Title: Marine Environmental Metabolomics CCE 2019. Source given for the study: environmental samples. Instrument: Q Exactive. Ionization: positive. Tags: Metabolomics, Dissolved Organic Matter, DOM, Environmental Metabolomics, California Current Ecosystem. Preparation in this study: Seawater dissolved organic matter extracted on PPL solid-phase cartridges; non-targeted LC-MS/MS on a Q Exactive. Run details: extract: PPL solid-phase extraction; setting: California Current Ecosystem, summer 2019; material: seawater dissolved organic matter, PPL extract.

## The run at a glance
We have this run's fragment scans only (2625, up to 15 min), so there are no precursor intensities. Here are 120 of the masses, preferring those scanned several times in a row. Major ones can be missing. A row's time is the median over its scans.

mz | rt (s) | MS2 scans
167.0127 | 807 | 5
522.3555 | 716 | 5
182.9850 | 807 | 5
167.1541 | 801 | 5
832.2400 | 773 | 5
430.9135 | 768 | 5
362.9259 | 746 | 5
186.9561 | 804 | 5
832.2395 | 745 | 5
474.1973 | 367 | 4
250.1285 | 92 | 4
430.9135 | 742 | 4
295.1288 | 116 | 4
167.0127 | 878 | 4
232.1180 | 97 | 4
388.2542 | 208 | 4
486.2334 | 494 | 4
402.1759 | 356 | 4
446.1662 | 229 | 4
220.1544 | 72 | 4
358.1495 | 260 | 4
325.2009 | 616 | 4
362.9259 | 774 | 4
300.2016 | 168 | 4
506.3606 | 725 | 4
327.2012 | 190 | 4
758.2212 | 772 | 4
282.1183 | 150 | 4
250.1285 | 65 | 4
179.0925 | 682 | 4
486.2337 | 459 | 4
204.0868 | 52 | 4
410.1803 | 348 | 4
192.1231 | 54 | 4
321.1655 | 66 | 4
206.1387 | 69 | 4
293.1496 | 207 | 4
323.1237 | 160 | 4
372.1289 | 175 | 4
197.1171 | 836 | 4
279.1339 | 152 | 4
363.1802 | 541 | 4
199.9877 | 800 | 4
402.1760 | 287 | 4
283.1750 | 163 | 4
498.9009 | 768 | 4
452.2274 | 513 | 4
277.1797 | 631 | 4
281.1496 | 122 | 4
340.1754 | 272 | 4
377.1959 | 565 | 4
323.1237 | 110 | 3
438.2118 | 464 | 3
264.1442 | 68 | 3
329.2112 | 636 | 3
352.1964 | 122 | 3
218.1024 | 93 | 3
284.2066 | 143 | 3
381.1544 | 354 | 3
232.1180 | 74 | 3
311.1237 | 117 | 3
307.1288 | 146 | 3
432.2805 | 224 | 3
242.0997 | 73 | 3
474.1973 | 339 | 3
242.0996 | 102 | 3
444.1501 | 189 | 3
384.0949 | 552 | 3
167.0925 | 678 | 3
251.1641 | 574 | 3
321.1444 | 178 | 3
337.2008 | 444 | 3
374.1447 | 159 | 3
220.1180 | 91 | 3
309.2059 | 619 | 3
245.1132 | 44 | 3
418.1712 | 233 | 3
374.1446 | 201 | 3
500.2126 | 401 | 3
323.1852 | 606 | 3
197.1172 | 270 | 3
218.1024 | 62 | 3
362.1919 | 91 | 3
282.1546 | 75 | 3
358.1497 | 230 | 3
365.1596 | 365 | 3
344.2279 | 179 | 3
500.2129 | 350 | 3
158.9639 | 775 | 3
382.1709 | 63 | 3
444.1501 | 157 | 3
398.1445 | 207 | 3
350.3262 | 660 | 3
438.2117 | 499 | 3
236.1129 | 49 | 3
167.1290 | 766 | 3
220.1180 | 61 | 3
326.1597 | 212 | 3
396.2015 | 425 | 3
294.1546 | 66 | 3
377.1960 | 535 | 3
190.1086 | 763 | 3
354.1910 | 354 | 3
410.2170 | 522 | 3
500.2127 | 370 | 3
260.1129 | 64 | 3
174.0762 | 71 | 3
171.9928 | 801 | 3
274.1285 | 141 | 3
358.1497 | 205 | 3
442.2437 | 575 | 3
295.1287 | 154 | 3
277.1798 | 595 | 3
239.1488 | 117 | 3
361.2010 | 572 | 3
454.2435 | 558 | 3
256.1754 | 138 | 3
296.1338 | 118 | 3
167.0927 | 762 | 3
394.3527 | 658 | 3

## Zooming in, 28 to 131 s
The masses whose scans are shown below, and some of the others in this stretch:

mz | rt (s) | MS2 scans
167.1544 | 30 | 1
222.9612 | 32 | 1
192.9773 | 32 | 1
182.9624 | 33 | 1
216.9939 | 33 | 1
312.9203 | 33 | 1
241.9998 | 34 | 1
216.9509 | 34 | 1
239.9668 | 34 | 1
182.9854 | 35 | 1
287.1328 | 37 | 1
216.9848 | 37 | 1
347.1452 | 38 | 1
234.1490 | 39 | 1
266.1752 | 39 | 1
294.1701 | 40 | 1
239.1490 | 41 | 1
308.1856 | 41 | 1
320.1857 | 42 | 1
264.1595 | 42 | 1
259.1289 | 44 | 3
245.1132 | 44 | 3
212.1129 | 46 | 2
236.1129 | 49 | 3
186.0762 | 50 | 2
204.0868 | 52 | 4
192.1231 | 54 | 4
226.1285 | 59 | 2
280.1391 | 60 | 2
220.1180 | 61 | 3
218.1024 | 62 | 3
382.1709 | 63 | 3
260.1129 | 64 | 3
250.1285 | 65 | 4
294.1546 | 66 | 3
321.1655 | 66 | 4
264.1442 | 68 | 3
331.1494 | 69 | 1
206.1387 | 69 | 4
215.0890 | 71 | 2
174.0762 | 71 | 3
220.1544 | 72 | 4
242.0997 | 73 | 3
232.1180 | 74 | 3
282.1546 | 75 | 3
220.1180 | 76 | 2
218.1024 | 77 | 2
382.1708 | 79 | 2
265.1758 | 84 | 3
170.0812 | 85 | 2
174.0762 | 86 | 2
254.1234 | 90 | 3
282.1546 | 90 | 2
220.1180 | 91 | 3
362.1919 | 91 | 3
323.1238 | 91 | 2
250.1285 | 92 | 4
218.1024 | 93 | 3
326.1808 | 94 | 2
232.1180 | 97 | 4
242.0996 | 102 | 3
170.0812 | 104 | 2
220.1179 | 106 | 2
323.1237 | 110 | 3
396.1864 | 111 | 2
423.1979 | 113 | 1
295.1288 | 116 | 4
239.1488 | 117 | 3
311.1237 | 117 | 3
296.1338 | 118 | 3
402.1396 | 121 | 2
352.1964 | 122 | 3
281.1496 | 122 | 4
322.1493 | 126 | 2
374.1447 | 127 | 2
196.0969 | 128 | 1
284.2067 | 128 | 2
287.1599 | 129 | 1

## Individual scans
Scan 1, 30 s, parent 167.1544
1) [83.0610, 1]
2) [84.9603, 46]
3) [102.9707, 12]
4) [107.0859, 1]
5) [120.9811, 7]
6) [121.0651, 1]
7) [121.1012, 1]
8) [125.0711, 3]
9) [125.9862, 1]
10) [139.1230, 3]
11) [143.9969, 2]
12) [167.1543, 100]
Reads as inorganic or metal-containing ion. This scan alone may not settle the call. Estimated probability 0.78.

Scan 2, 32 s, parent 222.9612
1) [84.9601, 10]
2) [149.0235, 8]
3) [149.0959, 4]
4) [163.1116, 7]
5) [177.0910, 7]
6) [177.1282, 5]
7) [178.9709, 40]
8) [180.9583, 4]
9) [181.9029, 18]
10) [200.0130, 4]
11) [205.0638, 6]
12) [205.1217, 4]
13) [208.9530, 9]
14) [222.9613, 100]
Reads as inorganic or metal-containing ion. This scan alone may not settle the call. Estimated probability 0.78.

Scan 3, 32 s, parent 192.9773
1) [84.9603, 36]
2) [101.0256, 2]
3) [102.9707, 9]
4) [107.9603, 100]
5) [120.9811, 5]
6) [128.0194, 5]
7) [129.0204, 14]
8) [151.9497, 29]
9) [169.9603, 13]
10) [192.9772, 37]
Probably not a sample metabolite as such: calcium adduct ion, CaC3H4N3O3Na+. Estimated probability 0.76.

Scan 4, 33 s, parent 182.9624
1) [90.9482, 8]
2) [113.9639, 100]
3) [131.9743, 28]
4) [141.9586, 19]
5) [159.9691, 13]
Reads as inorganic or metal-containing ion. Estimated probability 0.80.

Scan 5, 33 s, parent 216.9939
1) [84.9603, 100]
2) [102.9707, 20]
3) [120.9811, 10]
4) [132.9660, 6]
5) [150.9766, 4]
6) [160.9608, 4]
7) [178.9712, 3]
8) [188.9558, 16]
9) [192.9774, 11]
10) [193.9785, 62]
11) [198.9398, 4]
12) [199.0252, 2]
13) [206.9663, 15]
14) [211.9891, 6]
Reads as inorganic or metal-containing ion. Estimated probability 0.80.

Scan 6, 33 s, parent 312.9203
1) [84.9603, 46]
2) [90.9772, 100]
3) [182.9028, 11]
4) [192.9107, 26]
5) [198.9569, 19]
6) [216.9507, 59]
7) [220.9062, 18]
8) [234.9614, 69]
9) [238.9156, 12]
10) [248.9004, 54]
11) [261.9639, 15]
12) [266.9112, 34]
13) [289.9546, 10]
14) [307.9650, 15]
Reads as inorganic or metal-containing ion. Estimated probability 0.65.

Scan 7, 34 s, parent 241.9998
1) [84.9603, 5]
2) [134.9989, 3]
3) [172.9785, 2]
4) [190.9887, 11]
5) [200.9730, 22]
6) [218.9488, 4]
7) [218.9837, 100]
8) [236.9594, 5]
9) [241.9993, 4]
Reads as inorganic or metal-containing ion. Estimated probability 0.80.

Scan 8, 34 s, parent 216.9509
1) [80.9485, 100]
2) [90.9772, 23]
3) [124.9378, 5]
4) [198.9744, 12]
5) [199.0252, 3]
Reads as inorganic or metal-containing ion. Estimated probability 0.80.

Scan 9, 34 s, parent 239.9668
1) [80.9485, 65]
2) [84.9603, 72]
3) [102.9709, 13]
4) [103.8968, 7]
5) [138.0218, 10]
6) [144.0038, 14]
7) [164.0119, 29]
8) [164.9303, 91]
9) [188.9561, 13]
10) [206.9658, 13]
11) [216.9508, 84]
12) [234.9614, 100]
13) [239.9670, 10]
Reads as inorganic or metal-containing ion. Estimated probability 0.80.

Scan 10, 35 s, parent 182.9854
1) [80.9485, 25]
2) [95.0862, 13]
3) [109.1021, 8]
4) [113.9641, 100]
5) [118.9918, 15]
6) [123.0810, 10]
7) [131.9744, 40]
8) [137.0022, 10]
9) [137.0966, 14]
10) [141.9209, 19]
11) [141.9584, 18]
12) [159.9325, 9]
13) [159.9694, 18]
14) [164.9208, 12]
Reads as inorganic or metal-containing ion. This scan alone may not settle the call. Estimated probability 0.78.

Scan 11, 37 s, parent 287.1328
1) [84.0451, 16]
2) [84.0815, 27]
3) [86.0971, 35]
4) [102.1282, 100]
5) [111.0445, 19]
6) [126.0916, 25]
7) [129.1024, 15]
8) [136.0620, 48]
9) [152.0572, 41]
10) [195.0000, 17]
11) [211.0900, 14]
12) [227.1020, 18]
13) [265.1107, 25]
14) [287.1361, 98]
Small ions: 136.0620 C5H6N5+, 129.1024 C6H13N2O+, 111.0445 C6H7O2+, 86.0971 C5H12N+, 84.0815 C5H10N+, 84.0451 C4H6NO+.

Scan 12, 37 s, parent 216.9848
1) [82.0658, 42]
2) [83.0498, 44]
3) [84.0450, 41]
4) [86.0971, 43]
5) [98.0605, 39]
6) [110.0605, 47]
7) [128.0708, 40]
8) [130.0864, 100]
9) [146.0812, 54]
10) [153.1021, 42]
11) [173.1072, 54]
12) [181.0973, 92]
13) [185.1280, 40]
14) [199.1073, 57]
Reads as inorganic or metal-containing ion. This scan alone may not settle the call. Estimated probability 0.78.

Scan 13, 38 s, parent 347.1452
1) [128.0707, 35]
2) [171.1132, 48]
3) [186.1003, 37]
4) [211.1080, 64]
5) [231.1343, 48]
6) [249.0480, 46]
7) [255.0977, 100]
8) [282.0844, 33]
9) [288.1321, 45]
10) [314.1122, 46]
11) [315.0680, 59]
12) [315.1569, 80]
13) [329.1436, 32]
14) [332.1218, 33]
Candidate ion formulas, none certain: C14H23N2O8+ 0.25. Losses from the precursor: C6H8O6 to 171.1132. Small ions: 171.1132 C8H15N2O2+, 128.0707 C6H10NO2+.

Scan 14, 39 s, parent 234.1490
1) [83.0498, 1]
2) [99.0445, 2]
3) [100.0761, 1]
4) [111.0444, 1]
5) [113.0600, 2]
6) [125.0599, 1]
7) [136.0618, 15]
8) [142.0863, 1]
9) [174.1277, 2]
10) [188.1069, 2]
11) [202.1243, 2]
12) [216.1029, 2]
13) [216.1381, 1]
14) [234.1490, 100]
Best ion formula, uncertain: C14H20NO2+.

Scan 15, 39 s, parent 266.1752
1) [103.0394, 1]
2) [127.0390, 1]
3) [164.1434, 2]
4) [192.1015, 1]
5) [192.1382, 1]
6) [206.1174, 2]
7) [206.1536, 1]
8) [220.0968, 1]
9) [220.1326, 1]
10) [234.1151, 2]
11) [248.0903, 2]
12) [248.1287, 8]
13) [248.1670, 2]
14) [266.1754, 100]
Best ion formula, uncertain: C15H24NO3+.

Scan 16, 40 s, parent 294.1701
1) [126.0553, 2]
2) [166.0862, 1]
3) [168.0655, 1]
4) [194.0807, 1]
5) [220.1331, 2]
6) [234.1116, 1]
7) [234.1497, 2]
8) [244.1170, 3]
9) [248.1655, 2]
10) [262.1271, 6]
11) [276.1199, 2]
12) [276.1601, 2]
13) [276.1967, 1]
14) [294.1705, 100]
Best ion formula, uncertain: C16H24NO4+. Estimated probability 0.54.
Annotated peaks: 126.0553 = C6H8NO2+ loss of C10H16O2; 166.0862 = C9H12NO2+ loss of C7H12O2; 168.0655 = C8H10NO3+ loss of C8H14O; 194.0807 = C10H12NO3+ loss of C6H12O; 220.1331 = C13H18NO2+ loss of C3H6O2; 234.1497 = C14H20NO2+ loss of C2H4O2; 248.1655 = C15H22NO2+ loss of CH2O2; 276.1601 = C16H22NO3+ loss of H2O; 294.1705 = C16H24NO4+ (precursor)

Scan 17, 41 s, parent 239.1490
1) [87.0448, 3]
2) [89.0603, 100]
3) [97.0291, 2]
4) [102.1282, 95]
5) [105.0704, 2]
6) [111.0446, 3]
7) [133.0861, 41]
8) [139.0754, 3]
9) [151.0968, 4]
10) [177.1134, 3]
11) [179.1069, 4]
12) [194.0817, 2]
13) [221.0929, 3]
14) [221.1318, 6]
[M+H]+ of C10H22O6; a weak lead is pentaethylene glycol, OCCOCCOCCOCCOCCO or something close to it. Estimated probability 0.58.
Structure candidates for C10H22O6 [M+H]+, most likely first: pentaethylene glycol, OCCOCCOCCOCCOCCO: 43%; something else: 57%
Annotated peaks: 89.0603 = C4H9O2+ loss of C6H14O4; 133.0861 = C6H13O3+ loss of C4H10O3

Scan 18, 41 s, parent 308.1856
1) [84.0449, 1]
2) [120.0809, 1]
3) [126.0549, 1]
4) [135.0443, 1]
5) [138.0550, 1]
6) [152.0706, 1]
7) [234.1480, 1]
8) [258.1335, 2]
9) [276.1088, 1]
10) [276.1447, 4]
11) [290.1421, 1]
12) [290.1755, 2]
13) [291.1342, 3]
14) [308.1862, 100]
C17H26NO4+; most likely C17H25NO4 as [M+H]+. No structure assigned. This scan alone may not settle the call. Estimated probability 0.74.
Annotated peaks: 84.0449 = C4H6NO+; 120.0809 = C8H10N+ loss of C9H16O4; 126.0549 = C6H8NO2+ loss of C11H18O2; 135.0443 = C8H7O2+ loss of C9H19NO2; 138.0550 = C7H8NO2+ loss of C10H18O2; 152.0706 = C8H10NO2+ loss of C9H16O2; 290.1755 = C17H24NO3+ loss of H2O; 308.1862 = C17H26NO4+ (precursor)

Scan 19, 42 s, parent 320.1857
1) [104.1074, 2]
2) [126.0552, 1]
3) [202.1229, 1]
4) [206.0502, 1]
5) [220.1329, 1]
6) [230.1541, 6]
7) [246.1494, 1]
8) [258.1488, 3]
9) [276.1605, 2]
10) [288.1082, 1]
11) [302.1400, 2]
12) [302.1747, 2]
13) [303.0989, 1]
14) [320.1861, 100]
Best ion formula, uncertain: C18H26NO4+. Estimated probability 0.85.
Annotated peaks: 104.1074 = C5H14NO+; 126.0552 = C6H8NO2+ loss of C12H18O2; 202.1229 = C13H16NO+ loss of C5H10O3; 220.1329 = C13H18NO2+ loss of C5H8O2; 230.1541 = C15H20NO+ loss of C3H6O3; 246.1494 = C15H20NO2+ loss of C3H6O2; 258.1488 = C16H20NO2+ loss of C2H6O2; 276.1605 = C16H22NO3+ loss of C2H4O; 320.1861 = C18H26NO4+ (precursor)

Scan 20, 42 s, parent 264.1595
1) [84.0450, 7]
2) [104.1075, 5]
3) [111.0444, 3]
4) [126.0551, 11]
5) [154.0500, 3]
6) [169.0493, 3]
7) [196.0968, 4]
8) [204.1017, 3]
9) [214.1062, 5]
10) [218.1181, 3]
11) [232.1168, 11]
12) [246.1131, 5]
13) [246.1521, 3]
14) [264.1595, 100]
Best ion formula, uncertain: C15H22NO3+. Estimated probability 0.76.
Annotated peaks: 84.0450 = C4H6NO+ loss of C11H16O2; 104.1075 = C5H14NO+ loss of C10H8O2; 111.0444 = C6H7O2+ loss of C9H15NO; 126.0551 = C6H8NO2+ loss of C9H14O; 154.0500 = C7H8NO3+ loss of C8H14; 196.0968 = C10H14NO3+ loss of C5H8; 204.1017 = C12H14NO2+ loss of C3H8O; 218.1181 = C13H16NO2+ loss of C2H6O; 264.1595 = C15H22NO3+ (precursor)

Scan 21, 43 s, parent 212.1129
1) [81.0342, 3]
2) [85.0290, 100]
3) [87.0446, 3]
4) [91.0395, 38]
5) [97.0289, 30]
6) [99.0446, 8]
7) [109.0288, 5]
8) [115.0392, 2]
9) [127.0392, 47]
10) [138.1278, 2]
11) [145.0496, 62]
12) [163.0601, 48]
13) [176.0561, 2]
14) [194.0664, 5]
[M+NH4]+ of C7H14O6; a weak lead is Methyl beta-galactoside, COC1OC(CO)C(O)C(O)C1O or something close to it. Estimated probability 0.51. Likely class: Organooxygen compounds.
Annotated peaks: 85.0290 = C4H5O2+; 91.0395 = C3H7O3+ loss of C4H11NO3; 97.0289 = C5H5O2+; 99.0446 = C5H7O2+; 109.0288 = C6H5O2+; 127.0392 = C6H7O3+; 145.0496 = C6H9O4+; 163.0601 = C6H11O5+

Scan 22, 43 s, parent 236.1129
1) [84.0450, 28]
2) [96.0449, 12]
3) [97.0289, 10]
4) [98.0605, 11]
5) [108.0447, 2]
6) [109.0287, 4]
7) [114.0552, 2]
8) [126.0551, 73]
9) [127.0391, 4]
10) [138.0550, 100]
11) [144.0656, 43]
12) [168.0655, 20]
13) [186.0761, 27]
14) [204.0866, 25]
[M+H]+ of C9H17NO6; probably Methyl 2-acetamido-2-deoxy-glucopyranoside, COC1OC(CO)C(O)C(O)C1NC(C)=O or a near isomer. Estimated probability 0.78. Likely class: Organooxygen compounds.
Annotated peaks: 84.0450 = C4H6NO+ loss of C5H12O5; 96.0449 = C5H6NO+; 97.0289 = C5H5O2+; 98.0605 = C5H8NO+ loss of C4H10O5; 126.0551 = C6H8NO2+; 127.0391 = C6H7O3+; 138.0550 = C7H8NO2+; 144.0656 = C6H10NO3+ loss of C3H8O3; 168.0655 = C8H10NO3+; 186.0761 = C8H12NO4+; 204.0866 = C8H14NO5+ loss of CH4O

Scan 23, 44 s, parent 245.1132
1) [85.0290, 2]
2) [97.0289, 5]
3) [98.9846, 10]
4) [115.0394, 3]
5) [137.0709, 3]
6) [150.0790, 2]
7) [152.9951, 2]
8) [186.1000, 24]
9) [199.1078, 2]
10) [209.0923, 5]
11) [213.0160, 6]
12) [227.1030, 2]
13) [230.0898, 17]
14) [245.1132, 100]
[M+H]+ of C10H16N2O5, probably Palythine, COC1=C(NCC(=O)O)CC(O)(CO)CC1=N. Estimated probability 0.76. Likely class: Carboxylic acids and derivatives.
Structure candidates for C10H16N2O5 [M+H]+, most likely first: Palythine, COC1=C(NCC(=O)O)CC(O)(CO)CC1=N: 76%; something else: 24%
Annotated peaks: 85.0290 = C4H5O2+ loss of C6H12N2O3; 97.0289 = C5H5O2+ loss of C5H12N2O3; 115.0394 = C5H7O3+ loss of C5H10N2O2; 137.0709 = C7H9N2O+ loss of C3H8O4; 199.1078 = C9H15N2O3+ loss of CH2O2; 209.0923 = C10H13N2O3+ loss of 2 H2O; 227.1030 = C10H15N2O4+ loss of H2O; 230.0898 = C9H14N2O5+•; 245.1132 = C10H17N2O5+ (precursor)

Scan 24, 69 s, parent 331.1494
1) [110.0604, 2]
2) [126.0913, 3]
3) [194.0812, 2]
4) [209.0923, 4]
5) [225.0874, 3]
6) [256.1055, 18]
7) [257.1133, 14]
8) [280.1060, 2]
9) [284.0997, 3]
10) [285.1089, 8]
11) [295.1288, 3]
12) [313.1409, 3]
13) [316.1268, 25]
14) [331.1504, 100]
C14H23N2O7+; most likely C14H22N2O7 as [M+H]+. No structure assigned. Estimated probability 0.96. Likely class: Carboxylic acids and derivatives.
Annotated peaks: 110.0604 = C6H8NO+; 126.0913 = C7H12NO+; 194.0812 = C10H12NO3+ loss of C4H11NO4; 209.0923 = C10H13N2O3+ loss of C4H10O4; 225.0874 = C10H13N2O4+ loss of C4H10O3; 256.1055 = C11H16N2O5+•; 257.1133 = C11H17N2O5+ loss of C3H6O2; 285.1089 = C12H17N2O6+ loss of C2H6O; 295.1288 = C14H19N2O5+ loss of 2 H2O; 313.1409 = C14H21N2O6+ loss of H2O; 316.1268 = C13H20N2O7+•; 331.1504 = C14H23N2O7+ (precursor)

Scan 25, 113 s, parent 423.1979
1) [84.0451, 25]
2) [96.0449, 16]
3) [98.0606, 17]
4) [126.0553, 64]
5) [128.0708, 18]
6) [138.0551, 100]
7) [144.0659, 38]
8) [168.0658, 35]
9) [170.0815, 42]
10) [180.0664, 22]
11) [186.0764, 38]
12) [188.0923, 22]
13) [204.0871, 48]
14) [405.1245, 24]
C17H31N2O10+; most likely C17H30N2O10 as [M+H]+. No structure assigned. Estimated probability 0.95. Likely class: Organooxygen compounds.
Annotated peaks: 84.0451 = C4H6NO+; 96.0449 = C5H6NO+; 98.0606 = C5H8NO+; 126.0553 = C6H8NO2+; 128.0708 = C6H10NO2+; 138.0551 = C7H8NO2+; 144.0659 = C6H10NO3+; 168.0658 = C8H10NO3+; 170.0815 = C8H12NO3+; 180.0664 = C9H10NO3+; 186.0764 = C8H12NO4+; 188.0923 = C8H14NO4+; 204.0871 = C8H14NO5+

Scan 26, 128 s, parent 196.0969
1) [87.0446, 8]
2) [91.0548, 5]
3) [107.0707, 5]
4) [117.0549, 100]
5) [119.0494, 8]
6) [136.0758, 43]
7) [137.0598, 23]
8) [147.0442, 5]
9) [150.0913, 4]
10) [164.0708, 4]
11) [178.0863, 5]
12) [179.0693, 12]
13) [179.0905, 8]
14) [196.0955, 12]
The ion is C10H14NO3+. Estimated probability 1.00.
Annotated peaks: 87.0446 = C4H7O2+ loss of C6H7NO; 91.0548 = C7H7+ loss of C3H7NO3; 107.0707 = C4H11O3+ loss of C6H3N; 117.0549 = C5H9O3+ loss of C5H5N; 119.0494 = C8H7O+ loss of C2H7NO2; 136.0758 = C8H10NO+ loss of C2H4O2; 137.0598 = C8H9O2+ loss of C2H5NO; 147.0442 = C9H7O2+; 150.0913 = C9H12NO+ loss of CH2O2; 164.0708 = C9H10NO2+ loss of CH4O; 178.0863 = C10H12NO2+ loss of H2O; 196.0955 = C10H14NO3+ (precursor)

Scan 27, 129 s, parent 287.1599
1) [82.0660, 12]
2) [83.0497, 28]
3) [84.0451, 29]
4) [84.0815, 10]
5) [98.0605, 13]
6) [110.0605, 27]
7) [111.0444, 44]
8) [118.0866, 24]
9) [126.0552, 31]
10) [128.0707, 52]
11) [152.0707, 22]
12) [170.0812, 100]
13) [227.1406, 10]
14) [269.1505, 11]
The ion is C13H23N2O5+. Estimated probability 0.98.
Annotated peaks: 82.0660 = C5H8N+; 83.0497 = C5H7O+; 84.0451 = C4H6NO+; 84.0815 = C5H10N+; 98.0605 = C5H8NO+ loss of C8H15NO4; 110.0605 = C6H8NO+ loss of C7H15NO4; 111.0444 = C6H7O2+ loss of C7H16N2O3; 118.0866 = C5H12NO2+ loss of C8H11NO3; 126.0552 = C6H8NO2+ loss of C7H15NO3; 128.0707 = C6H10NO2+ loss of C7H13NO3; 152.0707 = C8H10NO2+ loss of C5H13NO3; 170.0812 = C8H12NO3+ loss of C5H11NO2; 227.1406 = C11H19N2O3+ loss of C2H4O2; 269.1505 = C13H21N2O4+ loss of H2O

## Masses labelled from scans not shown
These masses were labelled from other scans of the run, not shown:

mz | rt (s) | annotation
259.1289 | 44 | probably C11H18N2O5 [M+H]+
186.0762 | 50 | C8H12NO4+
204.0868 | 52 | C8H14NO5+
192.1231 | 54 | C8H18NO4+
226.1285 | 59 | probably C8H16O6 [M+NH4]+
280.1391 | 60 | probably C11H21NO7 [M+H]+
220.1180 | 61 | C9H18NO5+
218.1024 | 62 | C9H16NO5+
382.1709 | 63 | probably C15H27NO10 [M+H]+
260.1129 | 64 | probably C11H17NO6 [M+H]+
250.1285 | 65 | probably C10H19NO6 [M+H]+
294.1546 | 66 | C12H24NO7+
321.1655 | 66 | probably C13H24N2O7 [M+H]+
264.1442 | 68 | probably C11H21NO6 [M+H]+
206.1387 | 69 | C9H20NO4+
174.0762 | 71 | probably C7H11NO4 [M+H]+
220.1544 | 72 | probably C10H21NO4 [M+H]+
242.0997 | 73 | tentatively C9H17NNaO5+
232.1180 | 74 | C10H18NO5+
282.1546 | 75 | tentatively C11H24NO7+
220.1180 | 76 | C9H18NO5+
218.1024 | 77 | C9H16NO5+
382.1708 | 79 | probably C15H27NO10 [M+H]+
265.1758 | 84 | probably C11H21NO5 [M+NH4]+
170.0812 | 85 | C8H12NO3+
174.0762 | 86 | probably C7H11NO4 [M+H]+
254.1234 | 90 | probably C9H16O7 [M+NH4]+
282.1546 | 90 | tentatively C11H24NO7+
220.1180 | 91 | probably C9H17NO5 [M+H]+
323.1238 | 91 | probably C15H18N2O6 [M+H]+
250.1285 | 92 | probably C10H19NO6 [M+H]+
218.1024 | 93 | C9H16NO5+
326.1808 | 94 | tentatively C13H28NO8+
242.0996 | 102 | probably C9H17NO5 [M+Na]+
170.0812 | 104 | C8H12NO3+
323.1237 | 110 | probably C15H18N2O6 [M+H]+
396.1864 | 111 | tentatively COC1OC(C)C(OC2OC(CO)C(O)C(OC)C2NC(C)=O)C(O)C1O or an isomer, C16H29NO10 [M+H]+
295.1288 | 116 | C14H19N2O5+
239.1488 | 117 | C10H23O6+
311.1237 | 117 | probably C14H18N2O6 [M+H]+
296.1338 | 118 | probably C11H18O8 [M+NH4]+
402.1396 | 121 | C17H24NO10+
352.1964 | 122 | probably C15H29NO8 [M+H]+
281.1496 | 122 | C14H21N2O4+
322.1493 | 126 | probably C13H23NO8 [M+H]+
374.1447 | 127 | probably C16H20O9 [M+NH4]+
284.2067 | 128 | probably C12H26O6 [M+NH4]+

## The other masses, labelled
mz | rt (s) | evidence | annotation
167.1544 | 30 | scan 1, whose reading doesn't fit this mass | unlabelled
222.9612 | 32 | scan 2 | probably an inorganic or metal-containing ion
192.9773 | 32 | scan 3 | probably a calcium adduct ion
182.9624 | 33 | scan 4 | probably an inorganic or metal-containing ion
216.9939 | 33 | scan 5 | probably an inorganic or metal-containing ion
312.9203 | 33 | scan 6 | probably an inorganic or metal-containing ion
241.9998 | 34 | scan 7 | probably an inorganic or metal-containing ion
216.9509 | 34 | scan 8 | probably an inorganic or metal-containing ion
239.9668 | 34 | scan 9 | probably an inorganic or metal-containing ion
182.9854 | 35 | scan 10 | probably an inorganic or metal-containing ion
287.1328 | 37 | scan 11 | unlabelled
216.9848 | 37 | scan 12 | probably an inorganic or metal-containing ion
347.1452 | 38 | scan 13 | unlabelled
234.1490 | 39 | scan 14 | tentatively C14H20NO2+
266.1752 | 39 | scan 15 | tentatively C15H24NO3+
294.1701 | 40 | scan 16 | tentatively C16H24NO4+
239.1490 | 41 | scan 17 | tentatively pentaethylene glycol or an isomer, C10H22O6 [M+H]+, usually a lab contaminant
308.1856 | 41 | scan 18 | probably C17H25NO4 [M+H]+
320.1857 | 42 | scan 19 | tentatively C18H26NO4+
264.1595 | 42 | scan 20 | tentatively C15H22NO3+
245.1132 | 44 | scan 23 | likely Palythine, C10H16N2O5 [M+H]+
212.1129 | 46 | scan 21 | tentatively Methyl beta-galactoside or an isomer, C7H14O6 [M+NH4]+
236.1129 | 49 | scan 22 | likely Methyl 2-acetamido-2-deoxy-glucopyranoside or an isomer, C9H17NO6 [M+H]+
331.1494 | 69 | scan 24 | probably C14H22N2O7 [M+H]+
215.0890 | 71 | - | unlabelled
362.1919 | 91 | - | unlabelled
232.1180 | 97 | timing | probably [M+H-H2O]+ of the molecule that gives 250.1285 (C10H19NO6)
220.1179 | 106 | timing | probably [M+H]+ of the molecule that gives 242.0996 (C9H17NO5)
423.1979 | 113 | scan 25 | probably C17H30N2O10 [M+H]+
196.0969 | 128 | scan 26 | C10H14NO3+
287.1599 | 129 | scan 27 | C13H23N2O5+

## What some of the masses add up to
- At 92 s, 2 masses probably come from one molecule, C10H19NO6: 250.1285 [M+H]+ and 232.1180 [M+H-H2O]+.
- At 102 s, 2 masses probably come from one molecule, C9H17NO5: 242.0996 [M+Na]+ and 220.1179 [M+H]+.